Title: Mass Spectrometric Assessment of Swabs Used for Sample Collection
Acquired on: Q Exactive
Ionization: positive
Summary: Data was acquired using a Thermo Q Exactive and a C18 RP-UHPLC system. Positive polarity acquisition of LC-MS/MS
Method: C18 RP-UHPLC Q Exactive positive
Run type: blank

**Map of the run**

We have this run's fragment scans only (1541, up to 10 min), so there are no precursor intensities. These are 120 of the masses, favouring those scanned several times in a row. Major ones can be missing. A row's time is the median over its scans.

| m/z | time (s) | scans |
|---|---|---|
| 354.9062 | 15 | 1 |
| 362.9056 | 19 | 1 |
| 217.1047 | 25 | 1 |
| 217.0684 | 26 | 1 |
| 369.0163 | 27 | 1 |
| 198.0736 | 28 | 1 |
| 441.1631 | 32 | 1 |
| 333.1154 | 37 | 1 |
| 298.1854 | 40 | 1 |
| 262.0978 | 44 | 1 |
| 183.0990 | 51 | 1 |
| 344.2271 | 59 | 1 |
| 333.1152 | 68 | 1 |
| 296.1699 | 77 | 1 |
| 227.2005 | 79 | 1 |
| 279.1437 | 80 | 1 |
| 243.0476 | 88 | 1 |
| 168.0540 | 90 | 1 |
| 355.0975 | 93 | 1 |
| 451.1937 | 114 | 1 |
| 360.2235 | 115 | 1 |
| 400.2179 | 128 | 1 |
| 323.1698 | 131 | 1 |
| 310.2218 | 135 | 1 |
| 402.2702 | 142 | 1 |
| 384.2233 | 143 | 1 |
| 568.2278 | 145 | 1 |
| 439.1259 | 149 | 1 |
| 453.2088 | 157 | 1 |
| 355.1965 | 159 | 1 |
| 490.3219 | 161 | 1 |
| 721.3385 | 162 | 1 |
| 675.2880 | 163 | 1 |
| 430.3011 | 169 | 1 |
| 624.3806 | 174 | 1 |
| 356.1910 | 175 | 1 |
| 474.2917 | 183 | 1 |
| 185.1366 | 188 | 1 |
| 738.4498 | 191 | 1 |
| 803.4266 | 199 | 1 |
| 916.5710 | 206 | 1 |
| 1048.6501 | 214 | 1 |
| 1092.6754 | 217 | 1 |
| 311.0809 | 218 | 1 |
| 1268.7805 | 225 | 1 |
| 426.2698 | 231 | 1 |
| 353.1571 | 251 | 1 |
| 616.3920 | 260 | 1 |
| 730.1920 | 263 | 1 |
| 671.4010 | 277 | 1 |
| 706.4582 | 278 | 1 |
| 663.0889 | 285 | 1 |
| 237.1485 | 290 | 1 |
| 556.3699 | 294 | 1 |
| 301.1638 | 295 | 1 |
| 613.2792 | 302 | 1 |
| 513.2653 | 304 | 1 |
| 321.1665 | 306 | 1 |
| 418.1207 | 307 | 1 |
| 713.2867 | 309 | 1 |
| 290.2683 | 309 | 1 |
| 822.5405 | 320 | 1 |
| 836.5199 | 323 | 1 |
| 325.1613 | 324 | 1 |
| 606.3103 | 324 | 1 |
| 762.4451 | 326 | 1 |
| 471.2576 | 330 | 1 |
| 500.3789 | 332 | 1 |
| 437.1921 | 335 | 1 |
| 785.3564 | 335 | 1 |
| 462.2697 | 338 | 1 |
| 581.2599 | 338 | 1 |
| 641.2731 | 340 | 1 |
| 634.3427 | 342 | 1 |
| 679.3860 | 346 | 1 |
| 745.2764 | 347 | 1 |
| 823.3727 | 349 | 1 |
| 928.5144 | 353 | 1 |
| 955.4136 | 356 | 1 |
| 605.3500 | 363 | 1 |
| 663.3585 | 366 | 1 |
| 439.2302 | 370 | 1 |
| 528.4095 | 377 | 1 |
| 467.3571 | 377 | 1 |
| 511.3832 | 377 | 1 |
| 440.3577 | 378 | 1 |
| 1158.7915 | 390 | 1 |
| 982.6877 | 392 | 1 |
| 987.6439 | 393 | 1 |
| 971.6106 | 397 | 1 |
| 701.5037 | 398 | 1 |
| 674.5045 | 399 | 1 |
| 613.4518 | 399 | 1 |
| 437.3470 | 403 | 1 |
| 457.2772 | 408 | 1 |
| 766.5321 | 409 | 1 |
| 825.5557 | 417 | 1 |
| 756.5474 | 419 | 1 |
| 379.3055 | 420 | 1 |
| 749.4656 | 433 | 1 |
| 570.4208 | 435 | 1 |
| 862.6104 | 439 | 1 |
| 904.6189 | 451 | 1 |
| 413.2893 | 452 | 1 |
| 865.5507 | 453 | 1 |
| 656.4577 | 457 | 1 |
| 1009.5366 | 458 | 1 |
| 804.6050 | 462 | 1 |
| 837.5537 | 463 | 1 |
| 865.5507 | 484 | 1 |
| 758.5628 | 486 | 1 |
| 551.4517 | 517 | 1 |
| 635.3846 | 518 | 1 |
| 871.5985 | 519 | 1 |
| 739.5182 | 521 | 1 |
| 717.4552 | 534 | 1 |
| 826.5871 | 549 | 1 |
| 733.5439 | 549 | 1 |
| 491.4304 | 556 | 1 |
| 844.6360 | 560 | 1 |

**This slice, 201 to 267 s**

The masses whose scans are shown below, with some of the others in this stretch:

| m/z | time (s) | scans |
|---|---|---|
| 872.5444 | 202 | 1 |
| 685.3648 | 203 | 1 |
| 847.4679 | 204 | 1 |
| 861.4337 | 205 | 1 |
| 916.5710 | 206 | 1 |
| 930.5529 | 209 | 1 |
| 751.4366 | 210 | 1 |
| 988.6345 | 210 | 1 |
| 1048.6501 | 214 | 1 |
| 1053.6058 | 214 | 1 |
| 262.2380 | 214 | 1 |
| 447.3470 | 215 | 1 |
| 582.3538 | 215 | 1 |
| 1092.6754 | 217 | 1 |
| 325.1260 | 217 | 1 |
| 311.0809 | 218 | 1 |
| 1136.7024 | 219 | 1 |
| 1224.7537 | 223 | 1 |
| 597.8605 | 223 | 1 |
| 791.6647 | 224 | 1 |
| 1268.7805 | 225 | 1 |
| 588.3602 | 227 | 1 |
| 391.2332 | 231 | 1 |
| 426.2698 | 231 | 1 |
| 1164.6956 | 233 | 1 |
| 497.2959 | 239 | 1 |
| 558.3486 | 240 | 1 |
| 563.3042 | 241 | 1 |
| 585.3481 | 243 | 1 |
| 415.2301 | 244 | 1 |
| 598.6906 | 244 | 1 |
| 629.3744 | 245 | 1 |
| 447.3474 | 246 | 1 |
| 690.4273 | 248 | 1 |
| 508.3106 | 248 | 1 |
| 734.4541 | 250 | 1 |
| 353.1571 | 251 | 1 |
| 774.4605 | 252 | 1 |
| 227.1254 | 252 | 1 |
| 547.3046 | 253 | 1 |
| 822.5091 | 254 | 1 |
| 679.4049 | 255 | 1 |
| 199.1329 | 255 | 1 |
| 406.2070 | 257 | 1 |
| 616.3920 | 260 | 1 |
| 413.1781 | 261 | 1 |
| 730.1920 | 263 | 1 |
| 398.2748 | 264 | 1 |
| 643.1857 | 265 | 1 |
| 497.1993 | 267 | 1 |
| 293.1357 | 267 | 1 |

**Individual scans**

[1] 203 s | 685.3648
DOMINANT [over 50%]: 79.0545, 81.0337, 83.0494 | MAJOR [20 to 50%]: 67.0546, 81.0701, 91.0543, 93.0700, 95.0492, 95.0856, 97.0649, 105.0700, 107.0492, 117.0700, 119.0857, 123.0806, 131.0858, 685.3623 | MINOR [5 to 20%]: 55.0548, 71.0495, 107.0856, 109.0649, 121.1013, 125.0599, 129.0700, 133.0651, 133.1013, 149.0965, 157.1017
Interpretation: Candidate ion formulas, none certain: C31H57O16+ 0.79. The first would be C31H56O16 as [M+H]+. Assuming C31H57O16+: fragment formulas: 157.1017 C12H13+, 149.0965 C10H13O+, 133.0651 C9H9O+, 129.0700 C10H9+, 125.0599 C7H9O2+, 123.0806 C8H11O+, 121.1013 C9H13+, 119.0857 C9H11+, 117.0700 C9H9+, 109.0649 C7H9O+, 107.0856 C8H11+, 107.0492 C7H7O+, 105.0700 C8H9+, 97.0649 C6H9O+, 95.0856 C7H11+, 95.0492 C6H7O+, 93.0700 C7H9+, 91.0543 C7H7+, 83.0494 C5H7O+, 81.0701 C6H9+, 81.0337 C5H5O+, 79.0545 C6H7+, 71.0495 C4H7O+, 67.0546 C5H7+, 55.0548 C4H7+.

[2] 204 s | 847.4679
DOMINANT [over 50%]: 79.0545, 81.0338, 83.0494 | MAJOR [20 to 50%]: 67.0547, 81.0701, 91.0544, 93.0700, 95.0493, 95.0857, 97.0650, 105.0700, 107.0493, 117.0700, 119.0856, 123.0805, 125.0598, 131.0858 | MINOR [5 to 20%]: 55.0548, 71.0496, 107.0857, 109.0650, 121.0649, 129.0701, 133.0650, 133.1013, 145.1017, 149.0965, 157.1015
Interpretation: Low-mass fragments fit 157.1015 C12H13+, 149.0965 C10H13O+, 145.1017 C11H13+, 129.0701 C10H9+, 125.0598 C7H9O2+, 123.0805 C8H11O+, 121.0649 C8H9O+, 119.0856 C9H11+, 117.0700 C9H9+, 109.0650 C7H9O+, 107.0857 C8H11+, 107.0493 C7H7O+, 105.0700 C8H9+, 97.0650 C6H9O+, 95.0857 C7H11+, 95.0493 C6H7O+, 93.0700 C7H9+, 91.0544 C7H7+, 83.0494 C5H7O+, 81.0701 C6H9+, 81.0338 C5H5O+, 79.0545 C6H7+, 71.0496 C4H7O+, 67.0547 C5H7+. Often a marker: 91.0544 (benzyl or tropylium); isomers are possible.

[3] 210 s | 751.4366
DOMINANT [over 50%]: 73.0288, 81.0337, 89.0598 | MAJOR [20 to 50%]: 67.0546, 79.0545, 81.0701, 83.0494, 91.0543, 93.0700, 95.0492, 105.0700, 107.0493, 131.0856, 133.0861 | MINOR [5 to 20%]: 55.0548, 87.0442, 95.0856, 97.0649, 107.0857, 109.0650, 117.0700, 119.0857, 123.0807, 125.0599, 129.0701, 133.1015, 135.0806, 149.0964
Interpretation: Low-mass fragments fit 149.0964 C10H13O+, 135.0806 C9H11O+, 129.0701 C10H9+, 125.0599 C7H9O2+, 123.0807 C8H11O+, 119.0857 C9H11+, 117.0700 C9H9+, 109.0650 C7H9O+, 107.0857 C8H11+, 107.0493 C7H7O+, 105.0700 C8H9+, 97.0649 C6H9O+, 95.0856 C7H11+, 95.0492 C6H7O+, 93.0700 C7H9+, 91.0543 C7H7+, 89.0598 C4H9O2+, 87.0442 C4H7O2+, 83.0494 C5H7O+, 81.0701 C6H9+, 81.0337 C5H5O+, 79.0545 C6H7+, 73.0288 C3H5O2+, 67.0546 C5H7+. Often a marker: 91.0543 (benzyl or tropylium), 89.0598 (polyethylene glycol unit); isomers are possible.

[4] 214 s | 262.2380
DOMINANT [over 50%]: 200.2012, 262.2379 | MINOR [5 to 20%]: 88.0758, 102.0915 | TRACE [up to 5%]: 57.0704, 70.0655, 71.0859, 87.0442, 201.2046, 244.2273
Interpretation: Ion formula C14H32NO3+; adduct and structure open. (p = 1.00). Likely class: Organonitrogen compounds.
Assigned peaks: 70.0655 C4H8N+; 87.0442 C4H7O2+; 88.0758 C4H10NO+; 102.0915 C5H12NO+; 200.2012 C12H26NO+; 244.2273 C14H30NO2+; 262.2379 C14H32NO3+ precursor

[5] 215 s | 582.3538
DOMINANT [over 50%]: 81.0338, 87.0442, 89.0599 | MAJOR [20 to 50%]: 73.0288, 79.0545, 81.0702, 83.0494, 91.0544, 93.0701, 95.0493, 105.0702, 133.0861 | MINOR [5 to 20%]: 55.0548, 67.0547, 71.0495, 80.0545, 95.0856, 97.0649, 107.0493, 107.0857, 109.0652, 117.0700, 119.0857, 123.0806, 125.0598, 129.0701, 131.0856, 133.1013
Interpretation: Low-mass fragments fit 129.0701 C10H9+, 125.0598 C7H9O2+, 123.0806 C8H11O+, 119.0857 C9H11+, 117.0700 C9H9+, 109.0652 C7H9O+, 107.0857 C8H11+, 107.0493 C7H7O+, 105.0702 C8H9+, 97.0649 C6H9O+, 95.0856 C7H11+, 95.0493 C6H7O+, 93.0701 C7H9+, 91.0544 C7H7+, 89.0599 C4H9O2+, 87.0442 C4H7O2+, 83.0494 C5H7O+, 81.0702 C6H9+, 81.0338 C5H5O+, 79.0545 C6H7+, 73.0288 C3H5O2+, 71.0495 C4H7O+, 67.0547 C5H7+. Often a marker: 91.0544 (benzyl or tropylium), 89.0599 (polyethylene glycol unit); isomers are possible.

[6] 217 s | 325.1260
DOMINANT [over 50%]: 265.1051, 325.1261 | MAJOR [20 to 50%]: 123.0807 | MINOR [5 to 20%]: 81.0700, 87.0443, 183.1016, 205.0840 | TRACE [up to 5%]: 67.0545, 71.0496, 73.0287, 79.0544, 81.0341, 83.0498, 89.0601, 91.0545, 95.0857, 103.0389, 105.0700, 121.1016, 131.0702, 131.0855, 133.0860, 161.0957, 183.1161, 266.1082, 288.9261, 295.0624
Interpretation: Ion C14H22NaO7+, likely [M+Na]+ of C14H22O7; structure open. (p = 0.98).
Assigned peaks: 73.0287 C3H5O2+; 81.0700 C6H9+; 87.0443 C4H7O2+; 89.0601 C4H9O2+; 103.0389 C4H7O3+; 105.0700 C8H9+; 123.0807 C8H11O+; 183.1016 C10H15O3+; 205.0840 C10H14NaO3+; 265.1051 C12H18NaO5+; 325.1261 C14H22NaO7+ precursor
Candidates for C14H22O7 [M+Na]+, with the chance of each: (5,6-diacetyloxy-3,4-dimethyloxan-2-yl)methyl acetate, CC(=O)OCC1OC(OC(C)=O)C(OC(C)=O)C(C)C1C 0.19; CC(=O)OCC(OC(C)=O)C1CCC(C(C)OC(C)=O)O1 0.07; (3,6-diacetyloxy-4,5-dimethyloxan-2-yl)methyl acetate, CC(=O)OCC1OC(OC(C)=O)C(C)C(C)C1OC(C)=O 0.06; (3,4-diacetyloxy-5,6-dimethyloxan-2-yl)methyl acetate, CC(=O)OCC1OC(C)C(C)C(OC(C)=O)C1OC(C)=O 0.05; (3,5-diacetyloxy-4,6-dimethyloxan-2-yl)methyl acetate, CC(=O)OCC1OC(C)C(OC(C)=O)C(C)C1OC(C)=O 0.05; none of these 0.58

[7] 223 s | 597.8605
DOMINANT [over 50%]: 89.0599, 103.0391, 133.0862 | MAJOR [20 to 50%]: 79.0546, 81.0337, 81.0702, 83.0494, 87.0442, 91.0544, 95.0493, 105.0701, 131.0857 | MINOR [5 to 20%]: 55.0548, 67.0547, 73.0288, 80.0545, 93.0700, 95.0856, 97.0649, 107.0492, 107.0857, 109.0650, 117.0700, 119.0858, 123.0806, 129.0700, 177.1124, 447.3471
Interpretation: Low-mass fragments fit 129.0700 C10H9+, 123.0806 C8H11O+, 119.0858 C9H11+, 117.0700 C9H9+, 109.0650 C7H9O+, 107.0857 C8H11+, 107.0492 C7H7O+, 105.0701 C8H9+, 103.0391 C4H7O3+, 97.0649 C6H9O+, 95.0856 C7H11+, 95.0493 C6H7O+, 93.0700 C7H9+, 91.0544 C7H7+, 89.0599 C4H9O2+, 87.0442 C4H7O2+, 83.0494 C5H7O+, 81.0702 C6H9+, 81.0337 C5H5O+, 79.0546 C6H7+, 73.0288 C3H5O2+, 67.0547 C5H7+. Often a marker: 91.0544 (benzyl or tropylium), 89.0599 (polyethylene glycol unit); isomers are possible.

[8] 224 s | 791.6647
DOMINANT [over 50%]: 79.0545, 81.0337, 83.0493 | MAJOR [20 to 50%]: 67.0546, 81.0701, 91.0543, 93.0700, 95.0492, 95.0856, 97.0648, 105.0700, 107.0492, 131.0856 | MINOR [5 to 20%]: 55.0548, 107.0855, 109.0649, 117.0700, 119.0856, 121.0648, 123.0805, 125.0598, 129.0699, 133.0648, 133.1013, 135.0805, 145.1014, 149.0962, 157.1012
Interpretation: Low-mass fragments fit 157.1012 C12H13+, 149.0962 C10H13O+, 145.1014 C11H13+, 135.0805 C9H11O+, 129.0699 C10H9+, 125.0598 C7H9O2+, 123.0805 C8H11O+, 121.0648 C8H9O+, 119.0856 C9H11+, 117.0700 C9H9+, 109.0649 C7H9O+, 107.0855 C8H11+, 107.0492 C7H7O+, 105.0700 C8H9+, 97.0648 C6H9O+, 95.0856 C7H11+, 95.0492 C6H7O+, 93.0700 C7H9+, 91.0543 C7H7+, 83.0493 C5H7O+, 81.0701 C6H9+, 81.0337 C5H5O+, 79.0545 C6H7+, 67.0546 C5H7+, 55.0548 C4H7+. Often a marker: 91.0543 (benzyl or tropylium); isomers are possible.

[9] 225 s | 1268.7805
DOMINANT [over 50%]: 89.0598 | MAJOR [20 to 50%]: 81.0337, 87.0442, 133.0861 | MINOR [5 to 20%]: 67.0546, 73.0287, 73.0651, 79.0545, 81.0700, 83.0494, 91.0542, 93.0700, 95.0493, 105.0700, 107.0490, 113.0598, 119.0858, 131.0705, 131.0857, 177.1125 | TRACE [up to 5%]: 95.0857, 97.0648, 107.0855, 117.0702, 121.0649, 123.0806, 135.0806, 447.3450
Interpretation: Low-mass fragments fit 131.0705 C6H11O3+, 119.0858 C9H11+, 113.0598 C6H9O2+, 107.0490 C7H7O+, 105.0700 C8H9+, 95.0493 C6H7O+, 93.0700 C7H9+, 91.0542 C7H7+, 89.0598 C4H9O2+, 87.0442 C4H7O2+, 83.0494 C5H7O+, 81.0700 C6H9+, 81.0337 C5H5O+, 79.0545 C6H7+, 73.0651 C4H9O+, 73.0287 C3H5O2+, 67.0546 C5H7+. Often a marker: 89.0598 (polyethylene glycol unit); isomers are possible.

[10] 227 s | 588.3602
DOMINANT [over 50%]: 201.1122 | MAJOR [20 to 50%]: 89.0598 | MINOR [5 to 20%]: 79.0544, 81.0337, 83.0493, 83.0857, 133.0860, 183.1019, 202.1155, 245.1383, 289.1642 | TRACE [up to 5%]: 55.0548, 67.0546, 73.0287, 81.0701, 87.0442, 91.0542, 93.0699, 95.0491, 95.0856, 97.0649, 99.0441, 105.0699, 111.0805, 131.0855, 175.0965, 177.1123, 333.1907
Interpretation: Ion C26H54NO13+, likely [M+NH4]+ of C26H50O13; structure open. (p = 0.96).
Assigned peaks: 79.0544 C6H7+; 81.0337 C5H5O+; 83.0493 C5H7O+; 83.0857 C6H11+; 89.0598 C4H9O2+; 93.0699 C7H9+; 95.0491 C6H7O+; 99.0441 C5H7O2+; 111.0805 C7H11O+; 183.1019 C10H15O3+; 201.1122 C10H17O4+; 245.1383 C12H21O5+; 289.1642 C14H25O6+
Candidates for C26H50O13 [M+NH4]+, with the chance of each: O=C(CCCCCCC(=O)OCCOCCOCCOCCOCCO)OCCOCCOCCOCCO (in silico) 0.19; none of these 0.81

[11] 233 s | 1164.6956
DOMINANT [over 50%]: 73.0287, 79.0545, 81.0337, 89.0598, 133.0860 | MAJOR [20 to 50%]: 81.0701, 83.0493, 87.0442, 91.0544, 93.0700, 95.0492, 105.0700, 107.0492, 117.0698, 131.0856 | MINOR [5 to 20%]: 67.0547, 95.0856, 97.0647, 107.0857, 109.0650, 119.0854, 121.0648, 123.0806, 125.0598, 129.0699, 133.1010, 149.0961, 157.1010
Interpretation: Low-mass fragments fit 157.1010 C12H13+, 149.0961 C10H13O+, 129.0699 C10H9+, 125.0598 C7H9O2+, 123.0806 C8H11O+, 121.0648 C8H9O+, 119.0854 C9H11+, 117.0698 C9H9+, 109.0650 C7H9O+, 107.0857 C8H11+, 107.0492 C7H7O+, 105.0700 C8H9+, 97.0647 C6H9O+, 95.0856 C7H11+, 95.0492 C6H7O+, 93.0700 C7H9+, 91.0544 C7H7+, 89.0598 C4H9O2+, 87.0442 C4H7O2+, 83.0493 C5H7O+, 81.0701 C6H9+, 81.0337 C5H5O+, 79.0545 C6H7+, 73.0287 C3H5O2+, 67.0547 C5H7+. Often a marker: 91.0544 (benzyl or tropylium), 89.0598 (polyethylene glycol unit); isomers are possible.

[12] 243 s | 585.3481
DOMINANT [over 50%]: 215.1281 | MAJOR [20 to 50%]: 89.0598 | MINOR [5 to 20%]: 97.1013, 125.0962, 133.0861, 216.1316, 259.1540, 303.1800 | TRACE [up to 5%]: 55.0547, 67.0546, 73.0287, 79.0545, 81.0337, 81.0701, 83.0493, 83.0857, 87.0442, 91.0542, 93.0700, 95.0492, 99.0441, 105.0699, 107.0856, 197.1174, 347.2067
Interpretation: Ion formula C27H53O13+; adduct and structure open. (p = 0.94).
Assigned peaks: 79.0545 C6H7+; 81.0337 C5H5O+; 83.0493 C5H7O+; 89.0598 C4H9O2+; 97.1013 C7H13+; 99.0441 C5H7O2+; 125.0962 C8H13O+; 215.1281 C11H19O4+; 259.1540 C13H23O5+; 303.1800 C15H27O6+

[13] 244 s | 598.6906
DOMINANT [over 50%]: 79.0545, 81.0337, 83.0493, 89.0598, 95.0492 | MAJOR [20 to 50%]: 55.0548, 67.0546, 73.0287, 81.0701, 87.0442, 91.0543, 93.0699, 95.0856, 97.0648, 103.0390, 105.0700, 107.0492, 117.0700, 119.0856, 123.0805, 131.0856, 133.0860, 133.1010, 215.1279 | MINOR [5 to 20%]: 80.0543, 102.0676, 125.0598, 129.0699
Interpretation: Low-mass fragments fit 129.0699 C10H9+, 125.0598 C7H9O2+, 123.0805 C8H11O+, 119.0856 C9H11+, 117.0700 C9H9+, 107.0492 C7H7O+, 105.0700 C8H9+, 103.0390 C4H7O3+, 97.0648 C6H9O+, 95.0856 C7H11+, 95.0492 C6H7O+, 93.0699 C7H9+, 91.0543 C7H7+, 89.0598 C4H9O2+, 87.0442 C4H7O2+, 83.0493 C5H7O+, 81.0701 C6H9+, 81.0337 C5H5O+, 79.0545 C6H7+, 73.0287 C3H5O2+, 67.0546 C5H7+, 55.0548 C4H7+. Often a marker: 91.0543 (benzyl or tropylium), 89.0598 (polyethylene glycol unit); isomers are possible.

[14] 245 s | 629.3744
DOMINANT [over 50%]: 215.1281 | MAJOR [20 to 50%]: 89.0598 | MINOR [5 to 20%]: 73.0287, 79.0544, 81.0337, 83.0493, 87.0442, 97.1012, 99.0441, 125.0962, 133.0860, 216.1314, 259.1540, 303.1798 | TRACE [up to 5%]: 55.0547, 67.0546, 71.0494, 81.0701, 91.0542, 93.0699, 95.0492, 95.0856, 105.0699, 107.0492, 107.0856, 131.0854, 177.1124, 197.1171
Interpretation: Ion formula C29H57O14+; adduct and structure open. (p = 0.95).
Assigned peaks: 67.0546 C5H7+; 73.0287 C3H5O2+; 79.0544 C6H7+; 81.0337 C5H5O+; 81.0701 C6H9+; 83.0493 C5H7O+; 87.0442 C4H7O2+; 89.0598 C4H9O2+; 91.0542 C7H7+; 93.0699 C7H9+; 95.0492 C6H7O+; 97.1012 C7H13+; 99.0441 C5H7O2+; 105.0699 C8H9+; 107.0856 C8H11+; 125.0962 C8H13O+; 215.1281 C11H19O4+; 259.1540 C13H23O5+; 303.1798 C15H27O6+

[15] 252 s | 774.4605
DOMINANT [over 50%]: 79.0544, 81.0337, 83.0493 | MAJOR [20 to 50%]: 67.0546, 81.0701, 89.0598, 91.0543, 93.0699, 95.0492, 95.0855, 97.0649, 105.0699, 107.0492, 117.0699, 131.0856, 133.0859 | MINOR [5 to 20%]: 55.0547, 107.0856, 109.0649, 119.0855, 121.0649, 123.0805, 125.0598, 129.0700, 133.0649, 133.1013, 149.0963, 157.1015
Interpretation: Low-mass fragments fit 157.1015 C12H13+, 149.0963 C10H13O+, 129.0700 C10H9+, 125.0598 C7H9O2+, 123.0805 C8H11O+, 121.0649 C8H9O+, 119.0855 C9H11+, 117.0699 C9H9+, 109.0649 C7H9O+, 107.0856 C8H11+, 107.0492 C7H7O+, 105.0699 C8H9+, 97.0649 C6H9O+, 95.0855 C7H11+, 95.0492 C6H7O+, 93.0699 C7H9+, 91.0543 C7H7+, 89.0598 C4H9O2+, 83.0493 C5H7O+, 81.0701 C6H9+, 81.0337 C5H5O+, 79.0544 C6H7+, 67.0546 C5H7+, 55.0547 C4H7+. Often a marker: 91.0543 (benzyl or tropylium), 89.0598 (polyethylene glycol unit); isomers are possible.

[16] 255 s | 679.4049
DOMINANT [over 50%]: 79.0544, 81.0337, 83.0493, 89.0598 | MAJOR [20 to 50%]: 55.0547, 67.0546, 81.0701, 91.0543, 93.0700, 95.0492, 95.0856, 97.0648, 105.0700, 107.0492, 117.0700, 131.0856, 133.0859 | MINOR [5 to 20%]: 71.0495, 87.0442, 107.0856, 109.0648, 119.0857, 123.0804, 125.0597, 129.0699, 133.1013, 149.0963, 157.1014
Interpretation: Candidate ion formulas, none certain: C37H59O11+ 0.83. The first would be C37H58O11 as [M+H]+. Assuming C37H59O11+: fragment formulas: 157.1014 C12H13+, 149.0963 C10H13O+, 129.0699 C10H9+, 125.0597 C7H9O2+, 123.0804 C8H11O+, 119.0857 C9H11+, 117.0700 C9H9+, 109.0648 C7H9O+, 107.0856 C8H11+, 107.0492 C7H7O+, 105.0700 C8H9+, 97.0648 C6H9O+, 95.0856 C7H11+, 95.0492 C6H7O+, 93.0700 C7H9+, 91.0543 C7H7+, 87.0442 C4H7O2+, 83.0493 C5H7O+, 81.0701 C6H9+, 81.0337 C5H5O+, 79.0544 C6H7+, 71.0495 C4H7O+, 67.0546 C5H7+, 55.0547 C4H7+. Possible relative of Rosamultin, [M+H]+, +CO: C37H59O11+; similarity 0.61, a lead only.

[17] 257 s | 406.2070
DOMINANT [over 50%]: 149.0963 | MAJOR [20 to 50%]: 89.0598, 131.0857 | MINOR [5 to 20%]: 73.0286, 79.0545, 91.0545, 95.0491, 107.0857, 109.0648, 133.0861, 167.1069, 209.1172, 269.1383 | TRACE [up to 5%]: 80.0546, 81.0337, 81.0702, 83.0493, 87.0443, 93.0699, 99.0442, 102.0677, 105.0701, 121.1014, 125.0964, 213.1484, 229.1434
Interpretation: Ion C18H32NO9+, likely [M+NH4]+ of C18H28O9; structure open. (p = 0.96).
Assigned peaks: 73.0286 C3H5O2+; 79.0545 C6H7+; 89.0598 C4H9O2+; 91.0545 C7H7+; 93.0699 C7H9+; 95.0491 C6H7O+; 105.0701 C8H9+; 107.0857 C8H11+; 109.0648 C7H9O+; 149.0963 C10H13O+; 167.1069 C10H15O2+; 209.1172 C12H17O3+; 269.1383 C14H21O5+
Candidates for C18H28O9 [M+NH4]+, with the chance of each: CC(=O)OCC(OC(C)=O)C1(C)CCC(C(C)(COC(C)=O)OC(C)=O)O1 0.11; none of these 0.89

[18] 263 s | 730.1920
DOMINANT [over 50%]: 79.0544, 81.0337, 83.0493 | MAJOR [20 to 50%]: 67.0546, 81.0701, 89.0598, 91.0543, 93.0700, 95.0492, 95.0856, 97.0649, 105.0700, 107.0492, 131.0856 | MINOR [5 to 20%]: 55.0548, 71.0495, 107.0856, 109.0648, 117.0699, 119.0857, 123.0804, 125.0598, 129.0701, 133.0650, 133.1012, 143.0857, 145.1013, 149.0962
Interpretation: Low-mass fragments fit 149.0962 C10H13O+, 145.1013 C11H13+, 143.0857 C11H11+, 129.0701 C10H9+, 125.0598 C7H9O2+, 123.0804 C8H11O+, 119.0857 C9H11+, 117.0699 C9H9+, 109.0648 C7H9O+, 107.0856 C8H11+, 107.0492 C7H7O+, 105.0700 C8H9+, 97.0649 C6H9O+, 95.0856 C7H11+, 95.0492 C6H7O+, 93.0700 C7H9+, 91.0543 C7H7+, 89.0598 C4H9O2+, 83.0493 C5H7O+, 81.0701 C6H9+, 81.0337 C5H5O+, 79.0544 C6H7+, 71.0495 C4H7O+, 67.0546 C5H7+, 55.0548 C4H7+. Often a marker: 91.0543 (benzyl or tropylium), 89.0598 (polyethylene glycol unit); isomers are possible. Candidate ion formulas, none certain: C41H32NO12+ 0.29.

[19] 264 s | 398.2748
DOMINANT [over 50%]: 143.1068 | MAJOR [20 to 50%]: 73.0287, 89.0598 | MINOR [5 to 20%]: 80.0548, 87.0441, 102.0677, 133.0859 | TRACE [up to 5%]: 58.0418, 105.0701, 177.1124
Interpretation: Ion C18H40NO8+, likely [M+NH4]+ of C18H36O8; structure open. (p = 0.99).
Assigned peaks: 73.0287 C3H5O2+; 87.0441 C4H7O2+; 89.0598 C4H9O2+; 143.1068 C8H15O2+

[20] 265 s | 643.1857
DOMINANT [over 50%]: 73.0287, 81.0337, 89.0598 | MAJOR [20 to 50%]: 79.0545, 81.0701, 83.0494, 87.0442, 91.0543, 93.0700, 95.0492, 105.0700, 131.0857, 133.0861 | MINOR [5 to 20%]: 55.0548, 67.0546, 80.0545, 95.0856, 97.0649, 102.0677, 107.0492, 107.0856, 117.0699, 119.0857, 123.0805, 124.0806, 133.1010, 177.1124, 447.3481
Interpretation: Low-mass fragments fit 123.0805 C8H11O+, 119.0857 C9H11+, 117.0699 C9H9+, 107.0856 C8H11+, 107.0492 C7H7O+, 105.0700 C8H9+, 97.0649 C6H9O+, 95.0856 C7H11+, 95.0492 C6H7O+, 93.0700 C7H9+, 91.0543 C7H7+, 89.0598 C4H9O2+, 87.0442 C4H7O2+, 83.0494 C5H7O+, 81.0701 C6H9+, 81.0337 C5H5O+, 79.0545 C6H7+, 73.0287 C3H5O2+, 67.0546 C5H7+, 55.0548 C4H7+. Often a marker: 91.0543 (benzyl or tropylium), 89.0598 (polyethylene glycol unit); isomers are possible. Candidate ion formulas, none certain: C28H35O17+ 0.39.

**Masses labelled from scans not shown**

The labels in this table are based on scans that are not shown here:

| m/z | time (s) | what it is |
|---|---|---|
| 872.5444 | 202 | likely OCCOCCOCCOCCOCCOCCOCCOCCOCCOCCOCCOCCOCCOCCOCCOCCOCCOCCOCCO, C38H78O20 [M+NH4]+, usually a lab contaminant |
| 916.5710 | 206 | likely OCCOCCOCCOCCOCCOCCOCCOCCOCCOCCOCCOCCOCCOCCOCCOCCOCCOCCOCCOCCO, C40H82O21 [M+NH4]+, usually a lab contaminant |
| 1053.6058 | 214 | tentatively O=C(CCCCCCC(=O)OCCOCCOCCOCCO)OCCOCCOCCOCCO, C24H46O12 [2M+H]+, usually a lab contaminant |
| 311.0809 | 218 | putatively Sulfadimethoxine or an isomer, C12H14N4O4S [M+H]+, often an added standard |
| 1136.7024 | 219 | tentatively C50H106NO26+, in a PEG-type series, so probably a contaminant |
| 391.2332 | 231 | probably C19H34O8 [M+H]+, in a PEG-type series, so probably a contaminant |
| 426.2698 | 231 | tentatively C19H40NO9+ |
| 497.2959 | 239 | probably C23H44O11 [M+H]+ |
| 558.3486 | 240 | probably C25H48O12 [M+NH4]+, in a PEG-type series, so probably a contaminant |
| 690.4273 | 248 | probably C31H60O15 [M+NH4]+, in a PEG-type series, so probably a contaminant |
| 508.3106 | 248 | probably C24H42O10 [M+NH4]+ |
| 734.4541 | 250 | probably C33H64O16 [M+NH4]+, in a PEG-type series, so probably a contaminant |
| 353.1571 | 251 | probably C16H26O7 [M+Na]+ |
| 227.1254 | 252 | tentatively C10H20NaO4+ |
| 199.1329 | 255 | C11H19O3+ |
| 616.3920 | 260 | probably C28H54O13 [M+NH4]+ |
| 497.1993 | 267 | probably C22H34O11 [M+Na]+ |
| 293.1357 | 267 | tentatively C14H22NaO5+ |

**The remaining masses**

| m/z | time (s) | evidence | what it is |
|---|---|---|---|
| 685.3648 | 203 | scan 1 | not assigned |
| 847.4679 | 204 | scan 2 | not assigned |
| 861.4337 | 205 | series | likely a PEG-type polymer or detergent, one of a series 44.026 Da apart in neutral mass |
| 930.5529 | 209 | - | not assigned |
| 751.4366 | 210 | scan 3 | not assigned |
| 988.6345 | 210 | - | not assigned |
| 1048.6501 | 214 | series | likely a PEG-type polymer or detergent, one of a series 44.026 Da apart in neutral mass |
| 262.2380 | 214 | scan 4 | C14H32NO3+ |
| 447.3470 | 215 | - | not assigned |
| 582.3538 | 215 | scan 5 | not assigned |
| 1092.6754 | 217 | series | likely a PEG-type polymer or detergent, one of a series 44.026 Da apart in neutral mass |
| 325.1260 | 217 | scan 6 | probably C14H22O7 [M+Na]+ |
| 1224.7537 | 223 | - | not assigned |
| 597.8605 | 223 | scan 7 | not assigned |
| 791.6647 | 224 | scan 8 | not assigned |
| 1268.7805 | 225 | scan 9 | not assigned |
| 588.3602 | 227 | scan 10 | probably C26H50O13 [M+NH4]+ |
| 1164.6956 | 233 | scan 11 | not assigned |
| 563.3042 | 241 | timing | probably [M+Na]+ of the molecule that gives 558.3486 (C25H48O12), in a PEG-type series, so probably a contaminant |
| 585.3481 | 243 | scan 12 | C27H53O13+ |
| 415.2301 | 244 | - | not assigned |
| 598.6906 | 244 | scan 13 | not assigned |
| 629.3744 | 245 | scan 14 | C29H57O14+ |
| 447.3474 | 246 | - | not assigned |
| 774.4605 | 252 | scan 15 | not assigned |
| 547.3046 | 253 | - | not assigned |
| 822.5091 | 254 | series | likely a PEG-type polymer or detergent, one of a series 44.026 Da apart in neutral mass |
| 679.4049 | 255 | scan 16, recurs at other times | not assigned (perhaps background, or a peak's tail) |
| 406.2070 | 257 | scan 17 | probably C18H28O9 [M+NH4]+ |
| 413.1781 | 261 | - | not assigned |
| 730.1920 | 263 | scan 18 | not assigned |
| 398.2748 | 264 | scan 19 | probably C18H36O8 [M+NH4]+ |
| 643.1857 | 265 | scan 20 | not assigned |

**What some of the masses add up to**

- At 240 s, 2 masses probably come from one molecule, C25H48O12, in a PEG-type series, so probably a contaminant: 558.3486 [M+NH4]+ and 563.3042 [M+Na]+.